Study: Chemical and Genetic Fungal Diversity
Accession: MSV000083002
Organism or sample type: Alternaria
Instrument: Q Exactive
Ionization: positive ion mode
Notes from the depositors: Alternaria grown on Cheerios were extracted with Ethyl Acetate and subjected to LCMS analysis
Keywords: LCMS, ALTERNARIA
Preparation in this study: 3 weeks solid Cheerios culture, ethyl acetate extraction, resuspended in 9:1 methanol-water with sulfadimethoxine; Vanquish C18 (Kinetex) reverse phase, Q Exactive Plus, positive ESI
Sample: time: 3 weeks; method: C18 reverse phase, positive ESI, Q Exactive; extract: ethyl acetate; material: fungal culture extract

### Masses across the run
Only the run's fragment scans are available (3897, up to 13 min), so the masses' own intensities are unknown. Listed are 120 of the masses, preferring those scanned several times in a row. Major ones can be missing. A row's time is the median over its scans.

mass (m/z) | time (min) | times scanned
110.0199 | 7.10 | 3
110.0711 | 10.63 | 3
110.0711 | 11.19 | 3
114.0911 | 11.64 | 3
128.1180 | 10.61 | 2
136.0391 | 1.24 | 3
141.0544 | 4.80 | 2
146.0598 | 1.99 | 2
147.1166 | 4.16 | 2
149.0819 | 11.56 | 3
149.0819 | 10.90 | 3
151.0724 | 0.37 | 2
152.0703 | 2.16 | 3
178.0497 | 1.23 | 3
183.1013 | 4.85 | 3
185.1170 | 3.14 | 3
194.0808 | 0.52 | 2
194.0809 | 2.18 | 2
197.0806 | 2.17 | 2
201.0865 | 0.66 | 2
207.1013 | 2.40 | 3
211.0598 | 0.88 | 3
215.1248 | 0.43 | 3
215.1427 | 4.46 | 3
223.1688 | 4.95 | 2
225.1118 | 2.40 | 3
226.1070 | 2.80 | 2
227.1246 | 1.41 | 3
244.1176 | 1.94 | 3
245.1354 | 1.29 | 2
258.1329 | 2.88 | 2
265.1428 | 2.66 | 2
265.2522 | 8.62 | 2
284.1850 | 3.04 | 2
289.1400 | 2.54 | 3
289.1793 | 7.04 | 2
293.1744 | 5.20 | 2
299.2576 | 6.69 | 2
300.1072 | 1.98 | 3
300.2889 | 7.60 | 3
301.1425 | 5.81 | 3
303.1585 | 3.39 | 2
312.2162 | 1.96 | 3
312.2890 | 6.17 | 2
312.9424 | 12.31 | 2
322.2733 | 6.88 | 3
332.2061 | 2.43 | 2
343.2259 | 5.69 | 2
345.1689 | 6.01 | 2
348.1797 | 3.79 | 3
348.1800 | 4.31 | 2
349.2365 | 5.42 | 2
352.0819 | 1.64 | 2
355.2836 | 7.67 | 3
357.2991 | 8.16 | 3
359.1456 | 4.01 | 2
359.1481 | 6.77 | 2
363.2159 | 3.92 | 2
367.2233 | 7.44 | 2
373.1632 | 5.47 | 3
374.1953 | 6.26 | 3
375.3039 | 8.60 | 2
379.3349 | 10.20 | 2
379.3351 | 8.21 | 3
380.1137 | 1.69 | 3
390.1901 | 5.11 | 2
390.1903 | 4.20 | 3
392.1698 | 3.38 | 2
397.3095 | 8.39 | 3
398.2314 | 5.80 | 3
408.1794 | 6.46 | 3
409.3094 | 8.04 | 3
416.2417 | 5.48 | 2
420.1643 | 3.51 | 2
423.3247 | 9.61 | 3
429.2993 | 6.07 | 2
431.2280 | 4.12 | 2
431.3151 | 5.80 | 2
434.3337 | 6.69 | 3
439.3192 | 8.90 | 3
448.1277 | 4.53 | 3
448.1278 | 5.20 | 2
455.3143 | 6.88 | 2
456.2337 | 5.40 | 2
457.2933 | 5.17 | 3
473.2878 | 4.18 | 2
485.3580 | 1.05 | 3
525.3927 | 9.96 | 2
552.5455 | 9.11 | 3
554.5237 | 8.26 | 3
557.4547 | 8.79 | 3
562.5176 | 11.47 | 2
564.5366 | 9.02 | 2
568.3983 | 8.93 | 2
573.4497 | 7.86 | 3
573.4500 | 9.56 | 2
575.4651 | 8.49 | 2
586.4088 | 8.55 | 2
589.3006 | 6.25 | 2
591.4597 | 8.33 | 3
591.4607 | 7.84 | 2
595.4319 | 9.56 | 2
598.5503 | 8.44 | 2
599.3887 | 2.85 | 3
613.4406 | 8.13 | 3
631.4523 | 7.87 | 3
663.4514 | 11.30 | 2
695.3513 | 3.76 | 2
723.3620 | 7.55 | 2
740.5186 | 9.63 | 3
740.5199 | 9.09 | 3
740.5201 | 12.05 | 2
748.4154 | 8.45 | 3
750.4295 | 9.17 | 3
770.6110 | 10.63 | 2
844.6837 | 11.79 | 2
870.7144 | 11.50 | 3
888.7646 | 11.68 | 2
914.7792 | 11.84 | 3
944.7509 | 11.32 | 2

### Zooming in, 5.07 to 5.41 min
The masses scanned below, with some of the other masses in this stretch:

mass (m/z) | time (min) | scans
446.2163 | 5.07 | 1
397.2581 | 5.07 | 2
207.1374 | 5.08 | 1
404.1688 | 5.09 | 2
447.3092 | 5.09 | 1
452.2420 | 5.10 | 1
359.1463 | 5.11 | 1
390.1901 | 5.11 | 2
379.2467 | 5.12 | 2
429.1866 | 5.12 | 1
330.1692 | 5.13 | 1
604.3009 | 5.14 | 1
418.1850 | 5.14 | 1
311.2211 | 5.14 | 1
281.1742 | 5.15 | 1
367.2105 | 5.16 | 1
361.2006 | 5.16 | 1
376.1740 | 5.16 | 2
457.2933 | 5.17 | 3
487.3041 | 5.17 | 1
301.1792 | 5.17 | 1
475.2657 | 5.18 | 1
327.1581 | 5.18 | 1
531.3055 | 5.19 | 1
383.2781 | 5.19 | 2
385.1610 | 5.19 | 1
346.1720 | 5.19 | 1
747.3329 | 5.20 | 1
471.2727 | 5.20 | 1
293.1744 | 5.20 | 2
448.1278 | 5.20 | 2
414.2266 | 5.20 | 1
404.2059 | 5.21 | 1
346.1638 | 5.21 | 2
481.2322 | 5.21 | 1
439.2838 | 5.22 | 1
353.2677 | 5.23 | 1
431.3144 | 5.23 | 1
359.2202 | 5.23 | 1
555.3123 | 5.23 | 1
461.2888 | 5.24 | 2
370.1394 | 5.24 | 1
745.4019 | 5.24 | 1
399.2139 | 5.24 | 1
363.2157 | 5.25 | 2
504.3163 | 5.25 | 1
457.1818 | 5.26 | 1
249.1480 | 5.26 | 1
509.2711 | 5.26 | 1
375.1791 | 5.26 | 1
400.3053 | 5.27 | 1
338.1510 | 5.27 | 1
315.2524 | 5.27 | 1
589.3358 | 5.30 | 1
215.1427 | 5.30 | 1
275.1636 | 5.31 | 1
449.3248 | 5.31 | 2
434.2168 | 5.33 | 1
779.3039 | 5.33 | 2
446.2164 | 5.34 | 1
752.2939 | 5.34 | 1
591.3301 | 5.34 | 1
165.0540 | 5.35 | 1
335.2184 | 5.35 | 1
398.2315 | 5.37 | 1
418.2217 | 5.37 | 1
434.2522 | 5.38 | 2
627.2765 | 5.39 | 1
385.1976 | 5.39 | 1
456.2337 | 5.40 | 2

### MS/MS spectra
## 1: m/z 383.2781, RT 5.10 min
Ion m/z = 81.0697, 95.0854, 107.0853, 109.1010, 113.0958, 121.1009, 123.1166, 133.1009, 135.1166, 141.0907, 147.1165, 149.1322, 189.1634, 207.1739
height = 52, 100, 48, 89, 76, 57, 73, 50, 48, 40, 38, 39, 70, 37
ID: Ion C22H39O5+, likely [M+H]+ of C22H38O5; structure open. (p = 0.79).
Peaks: 207.1739 C14H23O+ (C8H16O4 lost); 189.1634 C14H21+ (C8H18O5 lost); 149.1322 C11H17+; 141.0907 C8H13O2+; 135.1166 C10H15+; 123.1166 C9H15+; 113.0958 C7H13O+; 109.1010 C8H13+; 107.0853 C8H11+; 95.0854 C7H11+; 81.0697 C6H9+

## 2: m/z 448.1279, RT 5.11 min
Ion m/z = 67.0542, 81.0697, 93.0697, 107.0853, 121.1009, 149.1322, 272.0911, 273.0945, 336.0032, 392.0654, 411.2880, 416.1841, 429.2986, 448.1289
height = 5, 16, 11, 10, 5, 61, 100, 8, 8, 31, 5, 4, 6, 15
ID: Losses from the precursor: C4H8 to 392.0654. Candidate ion formulas, none certain: C18H28NO8P2+, score 0.62. If C18H28NO8P2+: assigned ions: 392.0654 C14H20NO8P2+, 336.0032 C10H12NO8P2+, 272.0911 C15H14NO4+, 149.1322 C11H17+, 107.0853 C8H11+, 93.0697 C7H9+, 81.0697 C6H9+, 67.0542 C5H7+.

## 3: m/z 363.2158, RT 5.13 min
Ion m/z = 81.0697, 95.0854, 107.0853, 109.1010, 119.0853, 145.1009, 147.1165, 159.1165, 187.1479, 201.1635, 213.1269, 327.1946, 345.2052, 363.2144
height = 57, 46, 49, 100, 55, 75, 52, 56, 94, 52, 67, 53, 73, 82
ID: Ion C21H31O5+, likely [M+H]+ of C21H30O5; structure open. (p = 0.88).
Peaks: 363.2144 C21H31O5+ precursor; 345.2052 C21H29O4+ (H2O lost); 327.1946 C21H27O3+ (2 H2O lost); 213.1269 C15H17O+ (C6H14O4 lost); 201.1635 C15H21+ (C6H10O5 lost); 187.1479 C14H19+ (C7H12O5 lost); 159.1165 C12H15+; 145.1009 C11H13+; 119.0853 C9H11+; 109.1010 C8H13+; 107.0853 C8H11+; 95.0854 C7H11+; 81.0697 C6H9+

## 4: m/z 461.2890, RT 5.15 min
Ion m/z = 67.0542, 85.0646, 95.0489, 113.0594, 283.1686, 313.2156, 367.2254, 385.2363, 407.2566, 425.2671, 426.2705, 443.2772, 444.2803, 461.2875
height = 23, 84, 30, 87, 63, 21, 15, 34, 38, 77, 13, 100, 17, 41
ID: The ion is C27H41O6+. (p = 1.00).
Peaks: 461.2875 C27H41O6+ precursor; 443.2772 C27H39O5+ (H2O lost); 425.2671 C27H37O4+ (2 H2O lost); 407.2566 C27H35O3+ (3 H2O lost); 385.2363 C24H33O4+ (C3H8O2 lost); 367.2254 C24H31O3+; 313.2156 C21H29O2+ (C6H12O4 lost); 283.1686 C19H23O2+ (C8H18O4 lost); 113.0594 C6H9O2+; 95.0489 C6H7O+; 85.0646 C5H9O+; 67.0542 C5H7+

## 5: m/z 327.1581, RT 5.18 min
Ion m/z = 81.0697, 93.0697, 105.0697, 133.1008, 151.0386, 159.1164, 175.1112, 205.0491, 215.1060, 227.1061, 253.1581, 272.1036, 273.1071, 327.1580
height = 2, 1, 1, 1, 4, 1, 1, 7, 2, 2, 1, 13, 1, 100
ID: The ion is C20H23O4+. May be an in-source fragment. (p = 0.99).
Peaks: 327.1580 C20H23O4+ precursor; 272.1036 C16H16O4+•; 253.1581 C18H21O+ (C2H2O3 lost); 227.1061 C15H15O2+ (C5H8O2 lost); 215.1060 C14H15O2+ (C6H8O2 lost); 205.0491 C11H9O4+ (C9H14 lost); 175.1112 C12H15O+ (C8H8O3 lost); 159.1164 C12H15+ (C8H8O4 lost); 151.0386 C8H7O3+ (C12H16O lost); 105.0697 C8H9+; 93.0697 C7H9+; 81.0697 C6H9+

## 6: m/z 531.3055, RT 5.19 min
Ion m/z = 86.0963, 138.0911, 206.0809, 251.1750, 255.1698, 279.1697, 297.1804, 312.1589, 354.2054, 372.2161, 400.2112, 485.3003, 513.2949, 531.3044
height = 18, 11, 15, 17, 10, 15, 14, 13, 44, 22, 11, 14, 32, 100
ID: Ion C29H43N2O7+, likely [M+H]+ of C29H42N2O7; structure open. (p = 0.86).
Peaks: 531.3044 C29H43N2O7+ precursor; 513.2949 C29H41N2O6+ (H2O lost); 485.3003 C28H41N2O5+ (CH2O2 lost); 400.2112 C23H30NO5+ (C6H13NO2 lost); 372.2161 C22H30NO4+ (C7H13NO3 lost); 354.2054 C22H28NO3+ (C7H15NO4 lost); 312.1589 C19H22NO3+; 297.1804 C15H25N2O4+; 279.1697 C15H23N2O3+; 255.1698 C13H23N2O3+; 251.1750 C14H23N2O2+; 206.0809 C11H12NO3+; 138.0911 C8H12NO+; 86.0963 C5H12N+

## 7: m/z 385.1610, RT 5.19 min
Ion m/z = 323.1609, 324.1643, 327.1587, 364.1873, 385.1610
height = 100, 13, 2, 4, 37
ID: Ion C20H26NaO6+, likely [M+Na]+ of C20H26O6; structure open. (p = 0.98).
Peaks: 385.1610 C20H26NaO6+ precursor; 323.1609 C19H24NaO3+ (CH2O3 lost)

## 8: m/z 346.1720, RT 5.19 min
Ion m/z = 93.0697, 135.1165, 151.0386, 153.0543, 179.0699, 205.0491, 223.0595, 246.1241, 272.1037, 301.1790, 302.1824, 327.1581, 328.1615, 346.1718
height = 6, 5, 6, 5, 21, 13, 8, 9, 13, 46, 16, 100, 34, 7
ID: Fragments with one fitting formula: 153.0543 C8H9O3+, 93.0697 C7H9+.

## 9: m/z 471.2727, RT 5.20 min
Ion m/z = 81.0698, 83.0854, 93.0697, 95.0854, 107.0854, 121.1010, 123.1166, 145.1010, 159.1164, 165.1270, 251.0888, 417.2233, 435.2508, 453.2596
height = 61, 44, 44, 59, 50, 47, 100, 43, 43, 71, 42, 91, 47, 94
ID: The ion is C28H39O6+. (p = 0.97).
Peaks: 435.2508 C28H35O4+ (2 H2O lost); 165.1270 C11H17O+; 159.1164 C12H15+; 145.1010 C11H13+; 123.1166 C9H15+; 107.0854 C8H11+; 95.0854 C7H11+; 93.0697 C7H9+; 83.0854 C6H11+; 81.0698 C6H9+

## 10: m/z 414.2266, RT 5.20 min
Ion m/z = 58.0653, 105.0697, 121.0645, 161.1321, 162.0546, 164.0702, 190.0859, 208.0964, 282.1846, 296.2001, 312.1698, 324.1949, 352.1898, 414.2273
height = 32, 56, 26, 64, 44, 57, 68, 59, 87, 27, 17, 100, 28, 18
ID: Ion C24H32NO5+, likely [M+H]+ of C24H31NO5; structure open. (p = 0.79).
Peaks: 414.2273 C24H32NO5+ precursor; 352.1898 C22H26NO3+ (C2H6O2 lost); 324.1949 C21H26NO2+ (C3H6O3 lost); 296.2001 C20H26NO+ (C4H6O4 lost); 282.1846 C19H24NO+ (C5H8O4 lost); 208.0964 C11H14NO3+; 190.0859 C11H12NO2+; 164.0702 C9H10NO2+; 162.0546 C9H8NO2+; 161.1321 C12H17+; 121.0645 C8H9O+; 105.0697 C8H9+; 58.0653 C3H8N+

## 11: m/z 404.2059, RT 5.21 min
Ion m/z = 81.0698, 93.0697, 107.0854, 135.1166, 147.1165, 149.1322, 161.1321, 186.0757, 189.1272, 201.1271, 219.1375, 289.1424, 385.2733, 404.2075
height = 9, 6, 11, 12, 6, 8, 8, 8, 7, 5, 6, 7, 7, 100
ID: The ion is C22H30NO6+. (p = 0.94).
Peaks: 404.2075 C22H30NO6+ precursor; 289.1424 C17H21O4+ (C5H9NO2 lost); 219.1375 C14H19O2+ (C8H11NO4 lost); 201.1271 C14H17O+; 189.1272 C13H17O+; 186.0757 C8H12NO4+; 161.1321 C12H17+; 149.1322 C11H17+; 135.1166 C10H15+; 107.0854 C8H11+; 93.0697 C7H9+; 81.0698 C6H9+

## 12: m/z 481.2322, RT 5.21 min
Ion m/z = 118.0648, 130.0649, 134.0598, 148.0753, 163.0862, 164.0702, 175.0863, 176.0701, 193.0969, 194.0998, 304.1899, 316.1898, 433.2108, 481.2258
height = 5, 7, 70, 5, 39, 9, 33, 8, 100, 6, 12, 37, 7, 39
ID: The ion is C27H33N2O6+. (p = 0.94).
Peaks: 433.2108 C26H29N2O4+ (CH4O2 lost); 316.1898 C19H26NO3+ (C8H7NO3 lost); 304.1899 C18H26NO3+ (C9H7NO3 lost); 193.0969 C10H13N2O2+; 176.0701 C10H10NO2+; 175.0863 C10H11N2O+; 164.0702 C9H10NO2+; 163.0862 C9H11N2O+; 148.0753 C9H10NO+; 134.0598 C8H8NO+; 130.0649 C9H8N+; 118.0648 C8H8N+

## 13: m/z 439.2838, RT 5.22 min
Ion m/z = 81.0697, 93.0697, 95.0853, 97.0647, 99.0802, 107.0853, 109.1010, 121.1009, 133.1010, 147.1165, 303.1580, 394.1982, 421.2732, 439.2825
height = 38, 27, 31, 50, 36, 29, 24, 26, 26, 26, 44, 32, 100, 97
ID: Best ion formula, uncertain: C28H39O4+. (p = 0.63).
Peaks: 439.2825 C28H39O4+ precursor; 421.2732 C28H37O3+ (H2O lost); 303.1580 C18H23O4+ (C10H16 lost); 109.1010 C8H13+; 107.0853 C8H11+; 99.0802 C6H11O+; 97.0647 C6H9O+; 95.0853 C7H11+; 93.0697 C7H9+; 81.0697 C6H9+

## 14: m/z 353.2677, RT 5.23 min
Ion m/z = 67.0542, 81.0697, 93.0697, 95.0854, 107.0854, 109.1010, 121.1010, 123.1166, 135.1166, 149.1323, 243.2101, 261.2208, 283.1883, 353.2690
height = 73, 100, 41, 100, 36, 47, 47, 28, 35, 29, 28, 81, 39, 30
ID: The ion is C21H37O4+. (p = 1.00). Likely class: Fatty Acyls.
Peaks: 353.2690 C21H37O4+ precursor; 261.2208 C18H29O+ (C3H8O3 lost); 243.2101 C18H27+; 149.1323 C11H17+; 135.1166 C10H15+; 123.1166 C9H15+; 109.1010 C8H13+; 107.0854 C8H11+; 95.0854 C7H11+; 93.0697 C7H9+; 81.0697 C6H9+; 67.0542 C5H7+

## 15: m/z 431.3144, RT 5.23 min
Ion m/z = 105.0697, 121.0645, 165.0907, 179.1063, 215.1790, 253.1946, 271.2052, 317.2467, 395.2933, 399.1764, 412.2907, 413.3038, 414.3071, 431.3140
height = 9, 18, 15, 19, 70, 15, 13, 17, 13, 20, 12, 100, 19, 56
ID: The ion is C27H43O4+. (p = 1.00).
Peaks: 431.3140 C27H43O4+ precursor; 413.3038 C27H41O3+ (H2O lost); 395.2933 C27H39O2+ (2 H2O lost); 317.2467 C21H33O2+ (C6H10O2 lost); 271.2052 C19H27O+ (C8H16O3 lost); 253.1946 C19H25+ (C8H18O4 lost); 215.1790 C16H23+; 179.1063 C11H15O2+; 165.0907 C10H13O2+; 121.0645 C8H9O+; 105.0697 C8H9+

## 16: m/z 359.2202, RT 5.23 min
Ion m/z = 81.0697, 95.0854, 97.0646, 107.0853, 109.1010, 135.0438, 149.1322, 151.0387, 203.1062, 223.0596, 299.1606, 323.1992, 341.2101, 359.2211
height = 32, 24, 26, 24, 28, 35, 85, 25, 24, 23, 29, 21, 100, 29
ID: The ion is C22H31O4+. (p = 1.00).
Peaks: 359.2211 C22H31O4+ precursor; 341.2101 C22H29O3+ (H2O lost); 323.1992 C22H27O2+ (2 H2O lost); 203.1062 C13H15O2+ (C9H16O2 lost); 151.0387 C8H7O3+; 149.1322 C11H17+; 135.0438 C8H7O2+; 109.1010 C8H13+; 107.0853 C8H11+; 97.0646 C6H9O+; 95.0854 C7H11+; 81.0697 C6H9+

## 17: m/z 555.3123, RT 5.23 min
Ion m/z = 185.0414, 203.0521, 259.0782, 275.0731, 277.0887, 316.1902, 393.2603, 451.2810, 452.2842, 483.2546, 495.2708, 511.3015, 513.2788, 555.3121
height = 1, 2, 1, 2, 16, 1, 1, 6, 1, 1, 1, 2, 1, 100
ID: Ion C27H48NaO10+, likely [M+Na]+ of C27H48O10; structure open. A better scan would help confirm this. (p = 0.77).
Peaks: 555.3121 C27H48NaO10+ precursor; 483.2546 C23H40NaO9+ (C4H8O lost); 393.2603 C21H38NaO5+ (C6H10O5 lost); 277.0887 C9H18NaO8+; 275.0731 C9H16NaO8+; 259.0782 C9H16NaO7+; 203.0521 C6H12NaO6+; 185.0414 C6H10NaO5+

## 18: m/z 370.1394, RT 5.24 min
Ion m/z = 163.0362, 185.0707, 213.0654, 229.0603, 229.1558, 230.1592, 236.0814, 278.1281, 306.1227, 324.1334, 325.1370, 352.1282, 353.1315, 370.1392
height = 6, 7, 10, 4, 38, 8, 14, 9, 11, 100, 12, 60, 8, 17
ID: Ion C19H20N3O5+, likely [M+H]+ of C19H19N3O5; structure open. (p = 0.98).
Peaks: 370.1392 C19H20N3O5+ precursor; 352.1282 C19H18N3O4+ (H2O lost); 324.1334 C18H18N3O3+ (CH2O2 lost); 306.1227 C18H16N3O2+ (CH2O2 + H2O lost); 278.1281 C17H16N3O+ (C2H4O4 lost); 236.0814 C14H10N3O+ (C5H10O4 lost); 213.0654 C12H9N2O2+ (C7H11NO3 lost); 185.0707 C11H9N2O+ (C8H11NO4 lost)

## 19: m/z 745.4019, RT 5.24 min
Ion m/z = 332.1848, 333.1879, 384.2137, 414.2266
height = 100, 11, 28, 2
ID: Candidate ion formulas, none certain: C41H58N2NaO9+, score 0.24.

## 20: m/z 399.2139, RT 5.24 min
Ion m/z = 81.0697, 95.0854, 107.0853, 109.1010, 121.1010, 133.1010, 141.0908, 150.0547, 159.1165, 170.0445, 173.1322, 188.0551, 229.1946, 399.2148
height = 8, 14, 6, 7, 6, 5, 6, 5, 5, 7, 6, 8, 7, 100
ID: Best ion formula, uncertain: C22H32NaO5+. (p = 0.53).
Peaks: 399.2148 C22H32NaO5+ precursor; 229.1946 C17H25+ (C5H7NaO5 lost); 173.1322 C13H17+; 159.1165 C12H15+; 141.0908 C8H13O2+; 109.1010 C8H13+; 107.0853 C8H11+; 95.0854 C7H11+; 81.0697 C6H9+

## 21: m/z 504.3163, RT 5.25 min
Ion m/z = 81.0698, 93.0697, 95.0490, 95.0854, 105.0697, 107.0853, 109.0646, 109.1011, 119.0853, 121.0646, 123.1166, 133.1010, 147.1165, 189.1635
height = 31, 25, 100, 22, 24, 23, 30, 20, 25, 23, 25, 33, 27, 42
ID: Ion C25H46NO9+, likely [M+NH4]+ of C25H42O9; structure open. Another ion of the same compound would help confirm this. (p = 0.92).
Peaks: 189.1635 C14H21+; 123.1166 C9H15+; 121.0646 C8H9O+; 119.0853 C9H11+; 109.1011 C8H13+; 109.0646 C7H9O+; 107.0853 C8H11+; 105.0697 C8H9+; 95.0854 C7H11+; 95.0490 C6H7O+; 93.0697 C7H9+; 81.0698 C6H9+

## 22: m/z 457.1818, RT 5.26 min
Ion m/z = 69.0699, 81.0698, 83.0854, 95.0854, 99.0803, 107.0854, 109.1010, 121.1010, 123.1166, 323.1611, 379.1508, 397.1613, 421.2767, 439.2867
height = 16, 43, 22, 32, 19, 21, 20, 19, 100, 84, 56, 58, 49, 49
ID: Best ion formula, uncertain: C23H30NaO8+. (p = 0.77).
Peaks: 397.1613 C21H26NaO6+ (C2H4O2 lost); 379.1508 C21H24NaO5+ (C2H6O3 lost); 323.1611 C19H24NaO3+ (C4H6O5 lost); 123.1166 C9H15+; 109.1010 C8H13+; 107.0854 C8H11+; 99.0803 C6H11O+; 95.0854 C7H11+; 83.0854 C6H11+; 81.0698 C6H9+; 69.0699 C5H9+

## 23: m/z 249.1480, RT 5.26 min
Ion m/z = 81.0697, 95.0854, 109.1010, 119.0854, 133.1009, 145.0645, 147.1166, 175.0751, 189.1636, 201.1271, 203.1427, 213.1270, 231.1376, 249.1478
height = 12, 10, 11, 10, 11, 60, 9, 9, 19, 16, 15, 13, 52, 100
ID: The ion is C15H21O3+. (p = 1.00).
Peaks: 249.1478 C15H21O3+ precursor; 231.1376 C15H19O2+ (H2O lost); 213.1270 C15H17O+ (2 H2O lost); 203.1427 C14H19O+ (CH2O2 lost); 201.1271 C14H17O+ (CH4O2 lost); 175.0751 C11H11O2+ (C4H10O lost); 145.0645 C10H9O+ (C5H12O2 lost); 119.0854 C9H11+ (C6H10O3 lost); 109.1010 C8H13+ (C7H8O3 lost); 95.0854 C7H11+ (C8H10O3 lost); 81.0697 C6H9+ (C9H12O3 lost)

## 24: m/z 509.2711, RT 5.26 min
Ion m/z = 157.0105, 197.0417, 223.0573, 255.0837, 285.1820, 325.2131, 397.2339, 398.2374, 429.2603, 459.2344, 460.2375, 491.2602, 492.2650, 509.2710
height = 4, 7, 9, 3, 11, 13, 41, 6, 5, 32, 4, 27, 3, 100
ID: Appears at about the same time as scan 21, and together they fit one molecule, C25H42O9, as [M+NH4]+ there and [M+Na]+ here. The ion is then C25H42NaO9+.
Peaks: 509.2710 C25H42NaO9+ precursor; 491.2602 C25H40NaO8+ (H2O lost); 429.2603 C24H38NaO5+ (CH4O4 lost); 325.2131 C20H30NaO2+ (C5H12O7 lost); 285.1820 C17H26NaO2+; 255.0837 C10H16NaO6+; 223.0573 C9H12NaO5+; 197.0417 C7H10NaO5+; 157.0105 C4H6NaO5+

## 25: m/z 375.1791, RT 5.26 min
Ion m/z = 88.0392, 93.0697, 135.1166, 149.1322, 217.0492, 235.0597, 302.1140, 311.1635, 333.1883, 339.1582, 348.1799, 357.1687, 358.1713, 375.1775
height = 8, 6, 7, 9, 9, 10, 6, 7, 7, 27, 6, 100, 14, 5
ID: Ion C21H27O6+, likely [M+H]+ of C21H26O6; structure open. (p = 0.94).
Peaks: 375.1775 C21H27O6+ precursor; 357.1687 C21H25O5+ (H2O lost); 339.1582 C21H23O4+ (2 H2O lost); 311.1635 C20H23O3+ (CH2O2 + H2O lost); 235.0597 C12H11O5+ (C9H16O lost); 217.0492 C12H9O4+ (C9H18O2 lost); 149.1322 C11H17+; 135.1166 C10H15+; 93.0697 C7H9+

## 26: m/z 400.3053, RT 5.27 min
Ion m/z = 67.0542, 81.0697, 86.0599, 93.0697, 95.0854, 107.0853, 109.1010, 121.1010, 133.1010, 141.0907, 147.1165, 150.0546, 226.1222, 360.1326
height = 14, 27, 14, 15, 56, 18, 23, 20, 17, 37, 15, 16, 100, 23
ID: Elutes with scan 1, and together they fit one molecule, C22H38O5, as [M+H]+ there and [M+NH4]+ here. So this ion is probably C22H42NO5+.
Peaks: 150.0546 C8H8NO2+; 141.0907 C8H13O2+; 109.1010 C8H13+; 107.0853 C8H11+; 95.0854 C7H11+; 93.0697 C7H9+; 81.0697 C6H9+; 67.0542 C5H7+

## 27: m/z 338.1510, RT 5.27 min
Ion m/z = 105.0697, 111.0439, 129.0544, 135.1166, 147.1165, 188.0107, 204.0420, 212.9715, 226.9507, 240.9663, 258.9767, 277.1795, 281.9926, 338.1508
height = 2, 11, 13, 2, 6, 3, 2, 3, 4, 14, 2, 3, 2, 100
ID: Fragments with one fitting formula: 135.1166 C10H15+, 129.0544 C6H9O3+, 111.0439 C6H7O2+, 105.0697 C8H9+.

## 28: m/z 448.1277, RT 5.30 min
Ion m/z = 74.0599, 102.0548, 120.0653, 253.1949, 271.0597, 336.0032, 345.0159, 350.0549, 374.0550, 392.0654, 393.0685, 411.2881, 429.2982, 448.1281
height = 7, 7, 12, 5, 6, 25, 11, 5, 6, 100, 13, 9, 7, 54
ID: Reads as metal adduct ion. (p = 0.50)

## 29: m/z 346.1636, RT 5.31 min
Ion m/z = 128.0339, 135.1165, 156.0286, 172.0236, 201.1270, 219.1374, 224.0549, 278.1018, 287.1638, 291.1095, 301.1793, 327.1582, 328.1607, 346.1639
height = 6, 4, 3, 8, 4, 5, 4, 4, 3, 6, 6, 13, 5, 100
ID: Best ion formula, uncertain: C19H24NO5+. This spectrum alone may not be enough to confirm it. (p = 0.60).
Peaks: 346.1639 C19H24NO5+ precursor; 291.1095 C15H17NO5+•; 287.1638 C18H23O3+ (CHNO2 lost); 278.1018 C14H16NO5+ (C5H8 lost); 224.0549 C10H10NO5+ (C9H14 lost); 219.1374 C14H19O2+ (C5H5NO3 lost); 201.1270 C14H17O+ (C5H7NO4 lost); 172.0236 C6H6NO5+ (C13H18 lost); 156.0286 C6H6NO4+ (C13H18O lost); 135.1165 C10H15+

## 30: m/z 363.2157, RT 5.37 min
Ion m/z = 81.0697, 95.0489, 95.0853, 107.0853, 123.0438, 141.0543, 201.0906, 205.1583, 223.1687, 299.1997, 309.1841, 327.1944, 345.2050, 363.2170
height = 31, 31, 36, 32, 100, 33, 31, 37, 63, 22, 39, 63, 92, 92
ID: Ion C21H31O5+, likely [M+H]+ of C21H30O5; structure open. (p = 0.97).
Structure candidates for C21H30O5 [M+H]+, most likely first: Tricycloalternarene K, CC(CCCC(C)C1=CCC2(C)OC3=C(CC12)C(=O)CCC3O)C(=O)O: 8%; CC(CCCC(C)C1=CCC2(C)OC3=C(CC12)C(=O)C(O)CC3)C(=O)O: 4%; CC(C=O)=CCCC(C)C1=CCC(C)(O)C1CC1=C(O)CCC(O)C1=O: 3%; other: 85%
Peaks: 363.2170 C21H31O5+ precursor; 345.2050 C21H29O4+ (H2O lost); 327.1944 C21H27O3+ (2 H2O lost); 309.1841 C21H25O2+ (3 H2O lost); 299.1997 C20H27O2+ (CH2O2 + H2O lost); 223.1687 C14H23O2+ (C7H8O3 lost); 205.1583 C14H21O+ (C7H10O4 lost); 201.0906 C13H13O2+ (C8H18O3 lost); 141.0543 C7H9O3+; 123.0438 C7H7O2+; 107.0853 C8H11+; 95.0853 C7H11+; 95.0489 C6H7O+; 81.0697 C6H9+

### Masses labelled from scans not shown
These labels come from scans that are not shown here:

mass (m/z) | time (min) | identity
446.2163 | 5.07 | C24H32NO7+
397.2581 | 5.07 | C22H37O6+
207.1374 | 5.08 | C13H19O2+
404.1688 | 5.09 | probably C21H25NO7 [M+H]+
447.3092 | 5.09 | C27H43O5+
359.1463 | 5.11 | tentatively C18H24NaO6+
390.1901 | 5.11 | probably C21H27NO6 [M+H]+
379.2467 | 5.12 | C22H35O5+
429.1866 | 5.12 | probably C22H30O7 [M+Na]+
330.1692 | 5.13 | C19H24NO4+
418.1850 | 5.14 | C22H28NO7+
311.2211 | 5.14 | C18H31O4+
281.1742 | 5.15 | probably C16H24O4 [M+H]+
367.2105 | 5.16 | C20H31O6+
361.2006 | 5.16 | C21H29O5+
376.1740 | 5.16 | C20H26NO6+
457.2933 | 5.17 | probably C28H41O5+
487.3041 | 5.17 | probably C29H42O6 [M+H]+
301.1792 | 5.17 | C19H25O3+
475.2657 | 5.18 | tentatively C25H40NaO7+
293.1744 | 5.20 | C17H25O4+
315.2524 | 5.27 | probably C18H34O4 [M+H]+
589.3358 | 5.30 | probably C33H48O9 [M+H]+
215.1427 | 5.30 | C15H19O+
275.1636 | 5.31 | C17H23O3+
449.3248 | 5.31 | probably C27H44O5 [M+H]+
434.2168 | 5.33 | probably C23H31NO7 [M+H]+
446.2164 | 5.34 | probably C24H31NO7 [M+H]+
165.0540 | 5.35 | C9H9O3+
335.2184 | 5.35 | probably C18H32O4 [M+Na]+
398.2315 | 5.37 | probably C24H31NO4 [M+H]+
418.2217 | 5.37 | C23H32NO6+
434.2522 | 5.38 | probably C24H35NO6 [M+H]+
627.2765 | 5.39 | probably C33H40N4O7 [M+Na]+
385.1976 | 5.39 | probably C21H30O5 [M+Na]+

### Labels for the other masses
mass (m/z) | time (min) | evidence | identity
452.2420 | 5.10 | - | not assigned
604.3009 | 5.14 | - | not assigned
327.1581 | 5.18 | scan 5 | C20H23O4+
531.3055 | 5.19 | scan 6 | probably C29H42N2O7 [M+H]+
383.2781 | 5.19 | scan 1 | probably C22H38O5 [M+H]+
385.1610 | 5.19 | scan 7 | probably C20H26O6 [M+Na]+
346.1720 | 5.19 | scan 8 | not assigned
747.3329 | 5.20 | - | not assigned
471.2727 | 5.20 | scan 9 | C28H39O6+
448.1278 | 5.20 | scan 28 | probably a metal adduct ion
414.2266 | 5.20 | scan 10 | probably C24H31NO5 [M+H]+
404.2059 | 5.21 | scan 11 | C22H30NO6+
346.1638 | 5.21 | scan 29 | tentatively C19H24NO5+
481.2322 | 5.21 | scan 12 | C27H33N2O6+
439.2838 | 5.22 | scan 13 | tentatively C28H39O4+
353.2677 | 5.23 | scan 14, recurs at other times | C21H37O4+ (perhaps background, or a peak's tail)
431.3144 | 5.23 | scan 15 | C27H43O4+
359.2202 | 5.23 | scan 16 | C22H31O4+
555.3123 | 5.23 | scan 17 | probably C27H48O10 [M+Na]+
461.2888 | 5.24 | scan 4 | C27H41O6+
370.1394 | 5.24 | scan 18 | probably C19H19N3O5 [M+H]+
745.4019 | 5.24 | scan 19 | not assigned
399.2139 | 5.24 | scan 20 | tentatively C22H32NaO5+
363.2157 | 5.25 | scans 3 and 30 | probably C21H30O5 [M+H]+
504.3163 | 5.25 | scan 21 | probably C25H42O9 [M+NH4]+
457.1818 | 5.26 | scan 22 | tentatively C23H30NaO8+
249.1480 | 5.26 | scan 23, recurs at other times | C15H21O3+ (perhaps background, or a peak's tail)
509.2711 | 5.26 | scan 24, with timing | probably [M+Na]+ of the molecule that gives 504.3163 (C25H42O9)
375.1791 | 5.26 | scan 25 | probably C21H26O6 [M+H]+
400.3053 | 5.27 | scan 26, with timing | probably [M+NH4]+ of the molecule that gives 383.2781 (C22H38O5)
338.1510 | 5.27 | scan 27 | not assigned
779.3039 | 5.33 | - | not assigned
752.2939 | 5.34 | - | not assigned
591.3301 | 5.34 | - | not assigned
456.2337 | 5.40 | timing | probably [M+Na]+ of the molecule that gives 434.2522 (C24H35NO6)

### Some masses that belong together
- At 5.19 min, 2 masses probably come from one molecule, C22H38O5: 383.2781 [M+H]+ and 400.3053 [M+NH4]+.
- At 5.25 min, 2 masses probably come from one molecule, C25H42O9: 504.3163 [M+NH4]+ and 509.2711 [M+Na]+.
- At 5.38 min, 2 masses probably come from one molecule, C24H35NO6: 434.2522 [M+H]+ and 456.2337 [M+Na]+.